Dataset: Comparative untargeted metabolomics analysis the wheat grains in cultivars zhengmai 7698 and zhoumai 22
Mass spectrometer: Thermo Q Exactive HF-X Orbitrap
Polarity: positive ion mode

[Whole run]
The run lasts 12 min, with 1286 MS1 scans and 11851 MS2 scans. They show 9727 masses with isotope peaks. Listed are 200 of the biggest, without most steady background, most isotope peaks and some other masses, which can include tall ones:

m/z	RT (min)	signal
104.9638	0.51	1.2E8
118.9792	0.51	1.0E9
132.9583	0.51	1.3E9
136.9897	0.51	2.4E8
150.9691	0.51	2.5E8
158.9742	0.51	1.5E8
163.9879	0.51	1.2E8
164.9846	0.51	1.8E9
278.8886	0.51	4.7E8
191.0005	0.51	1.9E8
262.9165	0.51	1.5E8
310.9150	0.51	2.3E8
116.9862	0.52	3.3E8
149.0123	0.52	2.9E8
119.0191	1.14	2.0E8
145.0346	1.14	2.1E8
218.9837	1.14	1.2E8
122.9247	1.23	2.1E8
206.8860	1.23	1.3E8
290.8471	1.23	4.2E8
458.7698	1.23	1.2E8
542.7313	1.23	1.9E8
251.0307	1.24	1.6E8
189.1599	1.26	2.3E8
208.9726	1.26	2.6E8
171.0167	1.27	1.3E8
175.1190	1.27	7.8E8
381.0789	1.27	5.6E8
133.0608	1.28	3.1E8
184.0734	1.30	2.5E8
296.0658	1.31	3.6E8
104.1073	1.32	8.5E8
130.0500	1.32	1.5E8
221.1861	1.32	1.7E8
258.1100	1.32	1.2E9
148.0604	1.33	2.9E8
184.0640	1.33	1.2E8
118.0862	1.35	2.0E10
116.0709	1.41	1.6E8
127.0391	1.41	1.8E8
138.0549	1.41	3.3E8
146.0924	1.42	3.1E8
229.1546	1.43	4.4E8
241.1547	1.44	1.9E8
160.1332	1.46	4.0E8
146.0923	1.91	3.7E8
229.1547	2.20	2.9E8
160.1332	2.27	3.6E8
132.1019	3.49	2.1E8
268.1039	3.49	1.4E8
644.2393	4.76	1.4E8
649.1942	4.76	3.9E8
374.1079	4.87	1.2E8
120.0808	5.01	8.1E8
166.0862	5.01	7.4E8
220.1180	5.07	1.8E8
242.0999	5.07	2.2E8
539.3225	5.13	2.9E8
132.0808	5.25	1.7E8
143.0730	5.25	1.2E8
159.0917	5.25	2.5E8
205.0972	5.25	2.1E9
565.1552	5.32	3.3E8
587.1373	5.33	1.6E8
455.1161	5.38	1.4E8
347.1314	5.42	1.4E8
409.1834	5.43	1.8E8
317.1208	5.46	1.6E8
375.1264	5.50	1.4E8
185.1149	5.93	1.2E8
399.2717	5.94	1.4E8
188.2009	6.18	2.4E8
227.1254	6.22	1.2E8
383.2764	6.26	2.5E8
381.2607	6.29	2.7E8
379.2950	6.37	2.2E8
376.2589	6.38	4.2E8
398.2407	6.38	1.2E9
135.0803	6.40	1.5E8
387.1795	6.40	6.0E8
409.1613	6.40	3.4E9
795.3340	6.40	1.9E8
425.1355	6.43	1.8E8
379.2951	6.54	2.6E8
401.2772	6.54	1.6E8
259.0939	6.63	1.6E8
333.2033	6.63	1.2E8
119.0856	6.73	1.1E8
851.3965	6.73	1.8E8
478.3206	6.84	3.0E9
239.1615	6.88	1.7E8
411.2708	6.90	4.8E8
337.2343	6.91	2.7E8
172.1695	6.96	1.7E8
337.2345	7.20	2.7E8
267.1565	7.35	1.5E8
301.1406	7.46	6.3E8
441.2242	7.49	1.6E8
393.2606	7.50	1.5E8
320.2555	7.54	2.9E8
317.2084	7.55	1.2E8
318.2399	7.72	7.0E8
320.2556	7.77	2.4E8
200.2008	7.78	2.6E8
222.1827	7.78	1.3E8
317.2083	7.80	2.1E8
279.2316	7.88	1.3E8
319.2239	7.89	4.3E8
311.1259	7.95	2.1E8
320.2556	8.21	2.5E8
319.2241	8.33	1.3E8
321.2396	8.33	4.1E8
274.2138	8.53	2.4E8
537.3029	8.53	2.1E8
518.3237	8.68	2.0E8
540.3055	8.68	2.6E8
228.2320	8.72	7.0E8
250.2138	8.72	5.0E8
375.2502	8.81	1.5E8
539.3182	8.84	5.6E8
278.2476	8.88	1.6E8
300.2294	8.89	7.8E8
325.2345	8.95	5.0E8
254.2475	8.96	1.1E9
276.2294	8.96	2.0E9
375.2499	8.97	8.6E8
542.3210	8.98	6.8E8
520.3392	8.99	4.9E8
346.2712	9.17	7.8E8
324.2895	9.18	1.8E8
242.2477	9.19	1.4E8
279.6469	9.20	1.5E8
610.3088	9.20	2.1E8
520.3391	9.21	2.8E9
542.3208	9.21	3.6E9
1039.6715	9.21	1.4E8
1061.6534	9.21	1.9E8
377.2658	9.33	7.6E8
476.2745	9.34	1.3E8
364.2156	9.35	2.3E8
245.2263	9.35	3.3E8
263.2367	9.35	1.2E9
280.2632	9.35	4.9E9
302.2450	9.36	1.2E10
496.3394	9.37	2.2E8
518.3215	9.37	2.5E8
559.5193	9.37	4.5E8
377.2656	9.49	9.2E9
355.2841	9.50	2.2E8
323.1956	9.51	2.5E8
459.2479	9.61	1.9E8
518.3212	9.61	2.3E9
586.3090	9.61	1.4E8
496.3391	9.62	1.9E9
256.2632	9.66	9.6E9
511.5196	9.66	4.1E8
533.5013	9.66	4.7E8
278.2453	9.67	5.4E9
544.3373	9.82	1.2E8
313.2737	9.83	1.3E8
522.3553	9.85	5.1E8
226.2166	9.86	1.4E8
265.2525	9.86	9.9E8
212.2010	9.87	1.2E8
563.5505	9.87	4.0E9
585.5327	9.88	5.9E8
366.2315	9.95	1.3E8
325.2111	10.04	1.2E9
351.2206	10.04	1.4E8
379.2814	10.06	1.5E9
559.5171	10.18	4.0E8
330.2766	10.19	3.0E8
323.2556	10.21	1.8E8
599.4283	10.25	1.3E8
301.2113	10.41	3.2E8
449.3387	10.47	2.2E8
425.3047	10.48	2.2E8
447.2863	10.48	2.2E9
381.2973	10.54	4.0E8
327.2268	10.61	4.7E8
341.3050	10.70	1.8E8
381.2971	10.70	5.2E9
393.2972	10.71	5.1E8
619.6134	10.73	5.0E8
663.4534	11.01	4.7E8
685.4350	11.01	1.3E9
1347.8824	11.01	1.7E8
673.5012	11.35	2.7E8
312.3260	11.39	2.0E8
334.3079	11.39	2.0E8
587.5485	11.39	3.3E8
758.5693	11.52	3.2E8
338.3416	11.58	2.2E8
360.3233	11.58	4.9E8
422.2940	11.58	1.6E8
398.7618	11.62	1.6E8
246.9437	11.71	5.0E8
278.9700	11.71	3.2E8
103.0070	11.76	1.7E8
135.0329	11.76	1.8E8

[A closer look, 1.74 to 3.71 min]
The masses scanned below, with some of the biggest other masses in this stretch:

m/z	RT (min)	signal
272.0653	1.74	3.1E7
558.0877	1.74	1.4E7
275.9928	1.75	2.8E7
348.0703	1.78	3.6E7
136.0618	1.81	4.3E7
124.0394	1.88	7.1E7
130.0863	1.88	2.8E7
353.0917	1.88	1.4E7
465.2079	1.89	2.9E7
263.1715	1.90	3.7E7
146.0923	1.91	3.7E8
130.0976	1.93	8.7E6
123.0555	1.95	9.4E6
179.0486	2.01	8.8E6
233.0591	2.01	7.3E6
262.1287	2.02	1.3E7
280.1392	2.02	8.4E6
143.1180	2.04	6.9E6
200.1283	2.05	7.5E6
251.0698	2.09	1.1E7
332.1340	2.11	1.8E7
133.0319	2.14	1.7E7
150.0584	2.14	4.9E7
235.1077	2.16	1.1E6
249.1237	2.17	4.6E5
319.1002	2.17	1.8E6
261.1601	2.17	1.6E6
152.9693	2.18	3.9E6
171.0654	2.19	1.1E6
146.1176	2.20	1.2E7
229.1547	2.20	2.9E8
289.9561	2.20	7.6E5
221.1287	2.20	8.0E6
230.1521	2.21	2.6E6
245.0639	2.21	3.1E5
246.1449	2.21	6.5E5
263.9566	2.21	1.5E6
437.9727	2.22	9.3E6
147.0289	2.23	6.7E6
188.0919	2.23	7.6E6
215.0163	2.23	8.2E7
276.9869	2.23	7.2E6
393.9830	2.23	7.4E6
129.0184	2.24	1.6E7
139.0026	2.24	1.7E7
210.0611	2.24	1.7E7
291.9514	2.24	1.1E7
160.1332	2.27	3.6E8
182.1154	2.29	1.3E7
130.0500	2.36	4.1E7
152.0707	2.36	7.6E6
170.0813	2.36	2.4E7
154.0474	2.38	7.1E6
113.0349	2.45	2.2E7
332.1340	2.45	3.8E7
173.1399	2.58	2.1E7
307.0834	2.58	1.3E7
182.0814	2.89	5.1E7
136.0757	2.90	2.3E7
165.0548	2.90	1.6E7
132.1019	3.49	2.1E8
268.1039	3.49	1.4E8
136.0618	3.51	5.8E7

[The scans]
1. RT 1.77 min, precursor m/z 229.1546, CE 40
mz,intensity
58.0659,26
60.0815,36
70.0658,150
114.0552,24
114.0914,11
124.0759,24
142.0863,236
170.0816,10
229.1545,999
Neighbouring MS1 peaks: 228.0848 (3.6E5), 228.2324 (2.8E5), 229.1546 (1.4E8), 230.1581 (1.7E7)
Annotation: Composition C11H21N2O3+; not identified further. (p = 0.99). Class: Carboxylic acids and derivatives.
Fragment ions: 229.1545 precursor; 170.0816 C8H12NO3+ (loss of C3H9N); 142.0863 C7H12NO2+ (loss of C4H9NO); 124.0759 C7H10NO+; 114.0914 C6H12NO+; 114.0552 C5H8NO2+; 70.0658 C4H8N+; 60.0815 C3H10N+; 58.0659 C3H8N+

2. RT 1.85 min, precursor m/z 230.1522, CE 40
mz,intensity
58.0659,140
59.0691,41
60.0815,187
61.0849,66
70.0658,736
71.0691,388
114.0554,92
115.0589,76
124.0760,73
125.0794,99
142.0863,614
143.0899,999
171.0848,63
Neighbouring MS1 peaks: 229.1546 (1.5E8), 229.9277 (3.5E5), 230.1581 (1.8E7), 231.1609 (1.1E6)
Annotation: Fragments with one fitting formula: 124.0760 C7H10NO+, 114.0554 C5H8NO2+, 70.0658 C4H8N+, 60.0815 C3H10N+, 58.0659 C3H8N+. No formula scored well. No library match. The spectrum may be mixed.

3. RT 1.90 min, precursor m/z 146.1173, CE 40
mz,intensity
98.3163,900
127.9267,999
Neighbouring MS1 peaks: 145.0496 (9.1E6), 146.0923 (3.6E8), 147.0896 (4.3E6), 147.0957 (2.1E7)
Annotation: Composition C7H16NO2+; not identified further. A better scan would help confirm this. Some main peaks are unassigned, so the spectrum may be mixed. The spectrum may be mixed.

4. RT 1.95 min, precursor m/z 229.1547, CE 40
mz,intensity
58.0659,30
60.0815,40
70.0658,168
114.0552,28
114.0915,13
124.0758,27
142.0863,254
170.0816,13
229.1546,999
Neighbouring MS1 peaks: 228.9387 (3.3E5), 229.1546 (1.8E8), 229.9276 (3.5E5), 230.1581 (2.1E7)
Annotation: Composition C11H21N2O3+; not identified further. (p = 0.99). Class: Carboxylic acids and derivatives.
Fragment ions: 229.1546 precursor; 170.0816 C8H12NO3+ (loss of C3H9N); 142.0863 C7H12NO2+ (loss of C4H9NO); 124.0758 C7H10NO+; 114.0915 C6H12NO+; 114.0552 C5H8NO2+; 70.0658 C4H8N+; 60.0815 C3H10N+; 58.0659 C3H8N+

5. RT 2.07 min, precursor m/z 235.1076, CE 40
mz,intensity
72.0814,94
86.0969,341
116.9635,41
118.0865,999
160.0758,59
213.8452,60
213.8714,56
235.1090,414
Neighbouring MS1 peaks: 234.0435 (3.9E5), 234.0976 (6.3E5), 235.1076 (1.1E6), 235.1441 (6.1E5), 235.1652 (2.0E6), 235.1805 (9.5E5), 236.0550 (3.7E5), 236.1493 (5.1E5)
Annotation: Ion formula probably C12H15N2O3+. A better scan would help confirm this. The spectrum may be mixed.

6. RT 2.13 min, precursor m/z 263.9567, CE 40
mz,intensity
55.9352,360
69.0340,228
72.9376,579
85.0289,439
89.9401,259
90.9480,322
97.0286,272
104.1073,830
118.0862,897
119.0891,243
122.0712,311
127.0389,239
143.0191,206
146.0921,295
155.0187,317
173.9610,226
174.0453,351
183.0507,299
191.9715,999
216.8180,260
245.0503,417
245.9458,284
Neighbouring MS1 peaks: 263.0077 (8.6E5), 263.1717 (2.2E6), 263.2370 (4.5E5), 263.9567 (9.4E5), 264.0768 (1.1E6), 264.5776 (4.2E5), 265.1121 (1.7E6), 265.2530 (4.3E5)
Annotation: Likely inorganic or metal-containing ion. A better scan would help confirm this. (p = 0.78) The spectrum may be mixed.

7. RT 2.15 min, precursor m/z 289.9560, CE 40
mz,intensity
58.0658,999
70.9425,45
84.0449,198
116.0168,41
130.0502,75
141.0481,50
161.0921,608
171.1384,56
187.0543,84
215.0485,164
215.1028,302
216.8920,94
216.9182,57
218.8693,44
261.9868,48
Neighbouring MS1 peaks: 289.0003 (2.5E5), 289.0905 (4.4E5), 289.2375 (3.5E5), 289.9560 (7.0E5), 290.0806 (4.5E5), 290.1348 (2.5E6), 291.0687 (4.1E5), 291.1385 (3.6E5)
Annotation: Fragments with one fitting formula: 84.0449 C4H6NO+, 58.0658 C3H8N+. No formula scored well. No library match. The spectrum may be mixed.

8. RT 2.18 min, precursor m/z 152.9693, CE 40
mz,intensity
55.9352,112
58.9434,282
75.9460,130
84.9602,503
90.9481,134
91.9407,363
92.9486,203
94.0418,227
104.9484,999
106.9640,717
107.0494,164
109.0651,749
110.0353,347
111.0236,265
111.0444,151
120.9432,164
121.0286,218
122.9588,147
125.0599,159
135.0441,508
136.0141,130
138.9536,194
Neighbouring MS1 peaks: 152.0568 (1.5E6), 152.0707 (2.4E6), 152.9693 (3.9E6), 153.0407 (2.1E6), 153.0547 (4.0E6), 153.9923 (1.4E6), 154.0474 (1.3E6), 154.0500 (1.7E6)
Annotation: Likely inorganic or metal-containing ion. (p = 0.80) The spectrum may be mixed.

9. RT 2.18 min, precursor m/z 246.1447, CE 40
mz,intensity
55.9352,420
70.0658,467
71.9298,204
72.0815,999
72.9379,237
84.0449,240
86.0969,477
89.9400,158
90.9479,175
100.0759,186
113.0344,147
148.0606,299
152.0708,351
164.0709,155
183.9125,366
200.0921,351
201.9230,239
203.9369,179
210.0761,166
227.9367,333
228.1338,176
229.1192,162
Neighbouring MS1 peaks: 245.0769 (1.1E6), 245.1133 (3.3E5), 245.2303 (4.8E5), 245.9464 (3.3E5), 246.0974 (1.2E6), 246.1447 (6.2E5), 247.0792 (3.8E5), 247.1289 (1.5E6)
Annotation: Likely formula C10H19N3O4 ([M+H]+, ion C10H20N3O4+). (p = 0.80) The spectrum may be mixed.
Fragment ions: 229.1192 C10H17N2O4+ (loss of NH3); 200.0921 C9H14NO4+ (loss of CH6N2); 164.0709 C9H10NO2+; 152.0708 C8H10NO2+; 148.0606 C5H10NO4+ (loss of C5H10N2); 113.0344 C4H5N2O2+; 100.0759 C5H10NO+; 86.0969 C5H12N+; 84.0449 C4H6NO+; 72.0815 C4H10N+; 70.0658 C4H8N+

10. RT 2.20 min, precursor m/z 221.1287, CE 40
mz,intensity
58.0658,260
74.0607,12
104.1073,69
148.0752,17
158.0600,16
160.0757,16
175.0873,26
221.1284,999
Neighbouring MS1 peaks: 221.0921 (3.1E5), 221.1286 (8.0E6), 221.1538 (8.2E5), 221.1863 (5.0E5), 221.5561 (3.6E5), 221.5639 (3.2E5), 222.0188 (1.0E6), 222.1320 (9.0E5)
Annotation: Likely formula C12H16N2O2 ([M+H]+, ion C12H17N2O2+). (p = 0.79).
Fragment ions: 221.1284 precursor; 175.0873 C10H11N2O+ (loss of C2H6O); 160.0757 C10H10NO+ (loss of C2H7NO); 158.0600 C10H8NO+; 148.0752 C9H10NO+ (loss of C3H7NO); 74.0607 C3H8NO+; 58.0658 C3H8N+
Ranked candidates for C12H16N2O2 [M+H]+: O=c1cccc2n1CC1CC2CN(CO)C1, p=46%; C[N+]1([O-])CC2CC(C1)c1cccc(=O)n1C2, p=3%; not listed, p=51%

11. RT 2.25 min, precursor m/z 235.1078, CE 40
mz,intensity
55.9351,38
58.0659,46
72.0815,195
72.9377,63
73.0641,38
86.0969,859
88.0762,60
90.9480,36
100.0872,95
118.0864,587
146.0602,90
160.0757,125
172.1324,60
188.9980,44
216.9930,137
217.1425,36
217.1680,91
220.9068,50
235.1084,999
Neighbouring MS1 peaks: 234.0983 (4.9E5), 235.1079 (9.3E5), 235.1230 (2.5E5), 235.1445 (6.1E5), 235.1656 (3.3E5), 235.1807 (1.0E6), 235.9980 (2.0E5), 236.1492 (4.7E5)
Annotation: Ion formula probably C12H15N2O3+. The spectrum may be mixed.

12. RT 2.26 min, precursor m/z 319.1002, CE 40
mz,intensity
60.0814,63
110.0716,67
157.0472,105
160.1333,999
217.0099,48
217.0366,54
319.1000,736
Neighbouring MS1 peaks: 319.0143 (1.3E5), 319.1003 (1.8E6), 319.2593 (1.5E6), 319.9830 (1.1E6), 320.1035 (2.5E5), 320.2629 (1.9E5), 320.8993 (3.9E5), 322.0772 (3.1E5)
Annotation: Ion formula probably C11H20NaO9+. This spectrum alone may not be enough to confirm it. Some main peaks are unassigned, so the spectrum may be mixed.

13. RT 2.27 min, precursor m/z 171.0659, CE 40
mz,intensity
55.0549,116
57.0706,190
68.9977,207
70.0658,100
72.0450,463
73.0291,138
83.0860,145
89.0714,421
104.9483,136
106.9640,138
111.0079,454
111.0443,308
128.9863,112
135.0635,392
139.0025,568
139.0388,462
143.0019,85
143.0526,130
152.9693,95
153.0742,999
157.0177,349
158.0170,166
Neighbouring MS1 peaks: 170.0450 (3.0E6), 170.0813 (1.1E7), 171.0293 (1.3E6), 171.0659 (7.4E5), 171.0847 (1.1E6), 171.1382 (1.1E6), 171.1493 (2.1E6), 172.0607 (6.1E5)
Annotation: Losses from the precursor: C2H4O2 to 111.0443. Fragments with one fitting formula: 111.0443 C6H7O2+, 111.0079 C5H3O3+, 89.0714 C3H9N2O+, 83.0860 C6H11+, 73.0291 C3H5O2+, 57.0706 C4H9+, 55.0549 C4H7+. No formula scored well. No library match. The spectrum may be mixed.

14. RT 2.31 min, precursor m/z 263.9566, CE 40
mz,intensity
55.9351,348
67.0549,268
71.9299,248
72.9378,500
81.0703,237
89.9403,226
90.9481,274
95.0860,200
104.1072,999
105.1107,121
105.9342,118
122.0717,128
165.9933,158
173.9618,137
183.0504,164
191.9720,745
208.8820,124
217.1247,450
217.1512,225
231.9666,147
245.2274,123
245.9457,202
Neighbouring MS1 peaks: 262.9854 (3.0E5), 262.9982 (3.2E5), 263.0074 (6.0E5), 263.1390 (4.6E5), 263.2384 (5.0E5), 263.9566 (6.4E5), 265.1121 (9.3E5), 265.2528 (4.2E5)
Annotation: Likely inorganic or metal-containing ion. (p = 0.80) The spectrum may be mixed.

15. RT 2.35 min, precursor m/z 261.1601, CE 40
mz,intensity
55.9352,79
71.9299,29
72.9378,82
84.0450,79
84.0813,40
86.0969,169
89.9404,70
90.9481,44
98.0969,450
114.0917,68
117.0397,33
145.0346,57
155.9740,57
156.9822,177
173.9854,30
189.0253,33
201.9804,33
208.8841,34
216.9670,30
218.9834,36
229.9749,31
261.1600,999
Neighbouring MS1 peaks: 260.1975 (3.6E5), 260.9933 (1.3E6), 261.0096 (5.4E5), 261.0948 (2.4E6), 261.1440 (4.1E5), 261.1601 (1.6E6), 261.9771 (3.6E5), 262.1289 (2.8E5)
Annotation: Fragments with one fitting formula: 114.0917 C6H12NO+, 98.0969 C6H12N+, 86.0969 C5H12N+, 84.0813 C5H10N+, 84.0450 C4H6NO+. No formula scored well. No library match. The spectrum may be mixed.

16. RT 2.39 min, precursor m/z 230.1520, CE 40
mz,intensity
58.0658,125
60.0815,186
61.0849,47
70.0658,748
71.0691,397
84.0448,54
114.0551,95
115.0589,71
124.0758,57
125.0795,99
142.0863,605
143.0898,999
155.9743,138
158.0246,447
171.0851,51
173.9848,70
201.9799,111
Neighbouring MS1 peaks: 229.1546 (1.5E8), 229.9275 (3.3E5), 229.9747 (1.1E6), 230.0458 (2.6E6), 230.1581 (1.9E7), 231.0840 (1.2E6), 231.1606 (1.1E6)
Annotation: Fragments with one fitting formula: 124.0758 C7H10NO+, 114.0551 C5H8NO2+, 84.0448 C4H6NO+, 70.0658 C4H8N+, 60.0815 C3H10N+, 58.0658 C3H8N+. No formula scored well. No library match. The spectrum may be mixed.

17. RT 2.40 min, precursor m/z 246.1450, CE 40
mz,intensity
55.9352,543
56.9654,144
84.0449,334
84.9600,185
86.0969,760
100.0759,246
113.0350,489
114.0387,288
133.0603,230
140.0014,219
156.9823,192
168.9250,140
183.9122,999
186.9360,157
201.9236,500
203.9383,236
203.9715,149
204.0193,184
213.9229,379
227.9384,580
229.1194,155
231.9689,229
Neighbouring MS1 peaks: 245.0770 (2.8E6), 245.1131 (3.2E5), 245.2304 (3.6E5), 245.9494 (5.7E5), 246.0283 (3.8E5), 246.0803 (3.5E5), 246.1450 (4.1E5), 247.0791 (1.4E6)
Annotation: Ion formula probably C10H20N3O4+. This spectrum alone may not be enough to confirm it. Some main peaks are unassigned, so the spectrum may be mixed. The spectrum may be mixed.

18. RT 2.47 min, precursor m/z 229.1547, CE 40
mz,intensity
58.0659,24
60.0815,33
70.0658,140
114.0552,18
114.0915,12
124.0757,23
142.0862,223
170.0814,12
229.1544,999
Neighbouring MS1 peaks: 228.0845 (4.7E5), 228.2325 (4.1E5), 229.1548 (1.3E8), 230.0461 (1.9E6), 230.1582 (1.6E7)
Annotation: Composition C11H21N2O3+; not identified further. (p = 0.99). Class: Carboxylic acids and derivatives.
Fragment ions: 229.1544 precursor; 170.0814 C8H12NO3+ (loss of C3H9N); 142.0862 C7H12NO2+ (loss of C4H9NO); 124.0757 C7H10NO+; 114.0915 C6H12NO+; 114.0552 C5H8NO2+; 70.0658 C4H8N+; 60.0815 C3H10N+; 58.0659 C3H8N+

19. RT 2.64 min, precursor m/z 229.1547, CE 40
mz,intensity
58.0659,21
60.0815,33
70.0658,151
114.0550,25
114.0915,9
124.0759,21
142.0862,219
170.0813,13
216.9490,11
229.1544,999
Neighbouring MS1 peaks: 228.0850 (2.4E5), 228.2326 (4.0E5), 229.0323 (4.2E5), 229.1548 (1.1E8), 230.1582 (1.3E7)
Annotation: Likely Tmap, CC(C(=O)N1CCCC1C(=O)[O-])[N+](C)(C)C (C11H21N2O3, [M]+). (p = 0.70). Class: Carboxylic acids and derivatives.
Fragment ions: 229.1544 precursor; 170.0813 C8H12NO3+ (loss of C3H9N); 142.0862 C7H12NO2+ (loss of C4H9NO); 124.0759 C7H10NO+; 114.0915 C6H12NO+; 114.0550 C5H8NO2+; 70.0658 C4H8N+ pyrrolinium (proline/pyrrolidine immonium); 60.0815 C3H10N+ protonated trimethylamine; 58.0659 C3H8N+
Ranked candidates for C11H20N2O3 [M]+: Tmap, CC(C(=O)N1CCCC1C(=O)[O-])[N+](C)(C)C, p=70%; not listed, p=30%

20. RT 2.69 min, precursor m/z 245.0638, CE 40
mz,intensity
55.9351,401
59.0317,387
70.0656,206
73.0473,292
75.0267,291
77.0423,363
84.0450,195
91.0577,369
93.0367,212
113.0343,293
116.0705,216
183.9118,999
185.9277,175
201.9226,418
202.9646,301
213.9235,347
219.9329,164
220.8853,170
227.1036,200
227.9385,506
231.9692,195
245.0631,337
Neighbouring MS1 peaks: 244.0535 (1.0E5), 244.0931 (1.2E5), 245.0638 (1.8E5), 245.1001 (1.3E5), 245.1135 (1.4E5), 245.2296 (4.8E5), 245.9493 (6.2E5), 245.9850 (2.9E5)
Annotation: Fragments with one fitting formula: 113.0343 C4H5N2O2+, 84.0450 C4H6NO+, 70.0656 C4H8N+. No formula scored well. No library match. The spectrum may be mixed.

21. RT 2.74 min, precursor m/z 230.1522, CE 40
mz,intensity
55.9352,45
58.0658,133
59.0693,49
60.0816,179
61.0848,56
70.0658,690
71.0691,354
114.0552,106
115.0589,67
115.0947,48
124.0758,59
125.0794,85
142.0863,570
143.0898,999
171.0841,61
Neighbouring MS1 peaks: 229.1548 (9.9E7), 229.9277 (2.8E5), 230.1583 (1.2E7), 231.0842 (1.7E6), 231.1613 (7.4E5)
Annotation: Fragments with one fitting formula: 124.0758 C7H10NO+, 114.0552 C5H8NO2+, 70.0658 C4H8N+, 60.0816 C3H10N+, 58.0658 C3H8N+. No formula scored well. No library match. The spectrum may be mixed.

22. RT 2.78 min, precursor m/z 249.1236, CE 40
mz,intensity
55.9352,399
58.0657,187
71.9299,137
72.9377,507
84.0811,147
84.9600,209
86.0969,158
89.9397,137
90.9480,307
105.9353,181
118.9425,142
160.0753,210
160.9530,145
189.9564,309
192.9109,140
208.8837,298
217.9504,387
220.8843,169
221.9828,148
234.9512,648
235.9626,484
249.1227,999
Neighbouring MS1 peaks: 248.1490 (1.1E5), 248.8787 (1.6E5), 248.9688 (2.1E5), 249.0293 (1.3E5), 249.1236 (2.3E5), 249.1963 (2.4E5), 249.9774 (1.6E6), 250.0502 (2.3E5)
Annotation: Likely inorganic or metal-containing ion. A better scan would help confirm this. (p = 0.78) The spectrum may be mixed.

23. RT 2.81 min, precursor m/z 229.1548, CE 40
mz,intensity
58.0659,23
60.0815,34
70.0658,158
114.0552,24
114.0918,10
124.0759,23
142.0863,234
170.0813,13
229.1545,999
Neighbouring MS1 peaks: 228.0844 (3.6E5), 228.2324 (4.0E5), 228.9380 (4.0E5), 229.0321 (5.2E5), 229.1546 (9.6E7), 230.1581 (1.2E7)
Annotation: Composition C11H21N2O3+; not identified further. (p = 0.99). Class: Carboxylic acids and derivatives.
Fragment ions: 229.1545 precursor; 170.0813 C8H12NO3+ (loss of C3H9N); 142.0863 C7H12NO2+ (loss of C4H9NO); 124.0759 C7H10NO+; 114.0918 C6H12NO+; 114.0552 C5H8NO2+; 70.0658 C4H8N+; 60.0815 C3H10N+; 58.0659 C3H8N+

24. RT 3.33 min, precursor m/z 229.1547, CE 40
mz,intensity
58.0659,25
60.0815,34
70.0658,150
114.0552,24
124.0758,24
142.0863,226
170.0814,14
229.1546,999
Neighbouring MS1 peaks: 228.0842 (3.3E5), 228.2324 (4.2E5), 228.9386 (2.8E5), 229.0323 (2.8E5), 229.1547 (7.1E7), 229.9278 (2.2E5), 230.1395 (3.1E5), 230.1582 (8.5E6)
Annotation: Likely Tmap, CC(C(=O)N1CCCC1C(=O)[O-])[N+](C)(C)C (C11H21N2O3, [M]+). (p = 0.71). Class: Carboxylic acids and derivatives.
Fragment ions: 229.1546 precursor; 170.0814 C8H12NO3+ (loss of C3H9N); 142.0863 C7H12NO2+ (loss of C4H9NO); 124.0758 C7H10NO+; 114.0552 C5H8NO2+; 70.0658 C4H8N+ pyrrolinium (proline/pyrrolidine immonium); 60.0815 C3H10N+ protonated trimethylamine; 58.0659 C3H8N+
Ranked candidates for C11H20N2O3 [M]+: Tmap, CC(C(=O)N1CCCC1C(=O)[O-])[N+](C)(C)C, p=71%; not listed, p=29%

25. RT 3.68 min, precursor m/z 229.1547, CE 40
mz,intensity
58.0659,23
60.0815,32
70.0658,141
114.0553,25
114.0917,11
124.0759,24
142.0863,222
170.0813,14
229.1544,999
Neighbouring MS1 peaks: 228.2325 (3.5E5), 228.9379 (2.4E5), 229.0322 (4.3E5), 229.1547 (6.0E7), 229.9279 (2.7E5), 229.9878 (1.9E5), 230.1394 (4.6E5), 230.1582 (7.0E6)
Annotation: Likely Tmap, CC(C(=O)N1CCCC1C(=O)[O-])[N+](C)(C)C (C11H21N2O3, [M]+). (p = 0.71). Class: Carboxylic acids and derivatives.
Fragment ions: 229.1544 precursor; 170.0813 C8H12NO3+ (loss of C3H9N); 142.0863 C7H12NO2+ (loss of C4H9NO); 124.0759 C7H10NO+; 114.0917 C6H12NO+; 114.0553 C5H8NO2+; 70.0658 C4H8N+ pyrrolinium (proline/pyrrolidine immonium); 60.0815 C3H10N+ protonated trimethylamine; 58.0659 C3H8N+
Ranked candidates for C11H20N2O3 [M]+: Tmap, CC(C(=O)N1CCCC1C(=O)[O-])[N+](C)(C)C, p=71%; not listed, p=29%

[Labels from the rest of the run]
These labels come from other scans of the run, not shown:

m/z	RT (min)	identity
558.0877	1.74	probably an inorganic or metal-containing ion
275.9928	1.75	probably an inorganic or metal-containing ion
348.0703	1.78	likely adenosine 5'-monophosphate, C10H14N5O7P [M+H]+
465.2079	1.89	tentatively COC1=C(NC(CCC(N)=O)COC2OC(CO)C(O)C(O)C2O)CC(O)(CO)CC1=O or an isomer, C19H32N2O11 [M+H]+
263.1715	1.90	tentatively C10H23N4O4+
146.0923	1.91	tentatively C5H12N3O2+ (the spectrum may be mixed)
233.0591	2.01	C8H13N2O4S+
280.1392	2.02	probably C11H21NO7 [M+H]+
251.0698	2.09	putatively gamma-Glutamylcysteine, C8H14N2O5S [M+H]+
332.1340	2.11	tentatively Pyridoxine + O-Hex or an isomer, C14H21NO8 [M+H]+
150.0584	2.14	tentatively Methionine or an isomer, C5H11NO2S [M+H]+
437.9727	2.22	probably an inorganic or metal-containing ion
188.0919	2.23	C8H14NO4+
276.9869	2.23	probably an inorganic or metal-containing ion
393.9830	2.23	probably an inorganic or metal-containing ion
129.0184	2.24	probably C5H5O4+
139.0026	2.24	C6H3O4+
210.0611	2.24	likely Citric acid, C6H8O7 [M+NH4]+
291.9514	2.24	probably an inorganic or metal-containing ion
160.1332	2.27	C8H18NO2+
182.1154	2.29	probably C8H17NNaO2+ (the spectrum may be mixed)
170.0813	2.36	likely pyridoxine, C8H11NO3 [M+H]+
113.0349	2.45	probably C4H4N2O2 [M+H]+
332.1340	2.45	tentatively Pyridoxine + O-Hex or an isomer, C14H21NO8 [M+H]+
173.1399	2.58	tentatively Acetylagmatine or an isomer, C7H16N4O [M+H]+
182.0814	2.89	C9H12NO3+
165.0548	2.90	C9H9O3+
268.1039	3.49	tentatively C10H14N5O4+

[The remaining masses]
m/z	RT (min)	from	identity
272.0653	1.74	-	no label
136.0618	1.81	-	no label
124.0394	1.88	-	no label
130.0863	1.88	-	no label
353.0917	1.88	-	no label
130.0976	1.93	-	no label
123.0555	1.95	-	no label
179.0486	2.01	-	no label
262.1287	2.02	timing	probably [M+H-H2O]+ of the molecule that gives 280.1392 (C11H21NO7)
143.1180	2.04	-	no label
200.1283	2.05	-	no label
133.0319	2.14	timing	probably [M+H-NH3]+ of the molecule that gives 150.0584 (tentatively Methionine or an isomer)
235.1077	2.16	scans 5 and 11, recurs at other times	tentatively C12H15N2O3+ (the spectrum may be mixed) (perhaps background, or a peak's tail)
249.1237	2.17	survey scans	probably an isotope peak of 247.1290
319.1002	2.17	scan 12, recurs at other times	tentatively C11H20NaO9+ (the spectrum may be mixed) (perhaps background, or a peak's tail)
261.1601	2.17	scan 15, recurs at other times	no label (perhaps background, or a peak's tail)
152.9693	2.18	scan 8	probably an inorganic or metal-containing ion
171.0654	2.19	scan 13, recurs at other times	no label (perhaps background, or a peak's tail)
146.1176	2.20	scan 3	probably C7H16NO2+ (the spectrum may be mixed)
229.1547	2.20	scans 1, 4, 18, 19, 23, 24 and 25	likely Tmap, C11H21N2O3 [M]+
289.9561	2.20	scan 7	no label
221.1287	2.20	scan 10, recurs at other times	probably C12H16N2O2 [M+H]+ (perhaps background, or a peak's tail)
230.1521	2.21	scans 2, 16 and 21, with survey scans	probably an isotope peak of 229.1547
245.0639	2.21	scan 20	no label
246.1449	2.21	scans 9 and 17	probably C10H19N3O4 [M+H]+ (the spectrum may be mixed)
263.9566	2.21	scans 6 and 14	probably an inorganic or metal-containing ion
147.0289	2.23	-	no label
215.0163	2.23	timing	probably [M+Na]+ of the molecule that gives 210.0611 (likely Citric acid)
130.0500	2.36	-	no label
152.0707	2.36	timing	probably [M+H-H2O]+ of the molecule that gives 170.0813 (likely pyridoxine)
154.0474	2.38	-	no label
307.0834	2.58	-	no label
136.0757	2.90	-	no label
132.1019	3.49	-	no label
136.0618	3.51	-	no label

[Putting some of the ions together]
- At 2.02 min, 2 masses probably come from one molecule, C11H21NO7: 280.1392 [M+H]+ and 262.1287 [M+H-H2O]+.
- At 2.14 min, 2 masses probably come from one molecule, tentatively Methionine or an isomer (C5H11NO2S): 150.0584 [M+H]+ and 133.0319 [M+H-NH3]+.
- At 2.24 min, 2 masses probably come from one molecule, likely Citric acid (C6H8O7): 210.0611 [M+NH4]+ and 215.0163 [M+Na]+.
- At 2.36 min, 2 masses probably come from one molecule, likely pyridoxine (C8H11NO3): 170.0813 [M+H]+ and 152.0707 [M+H-H2O]+.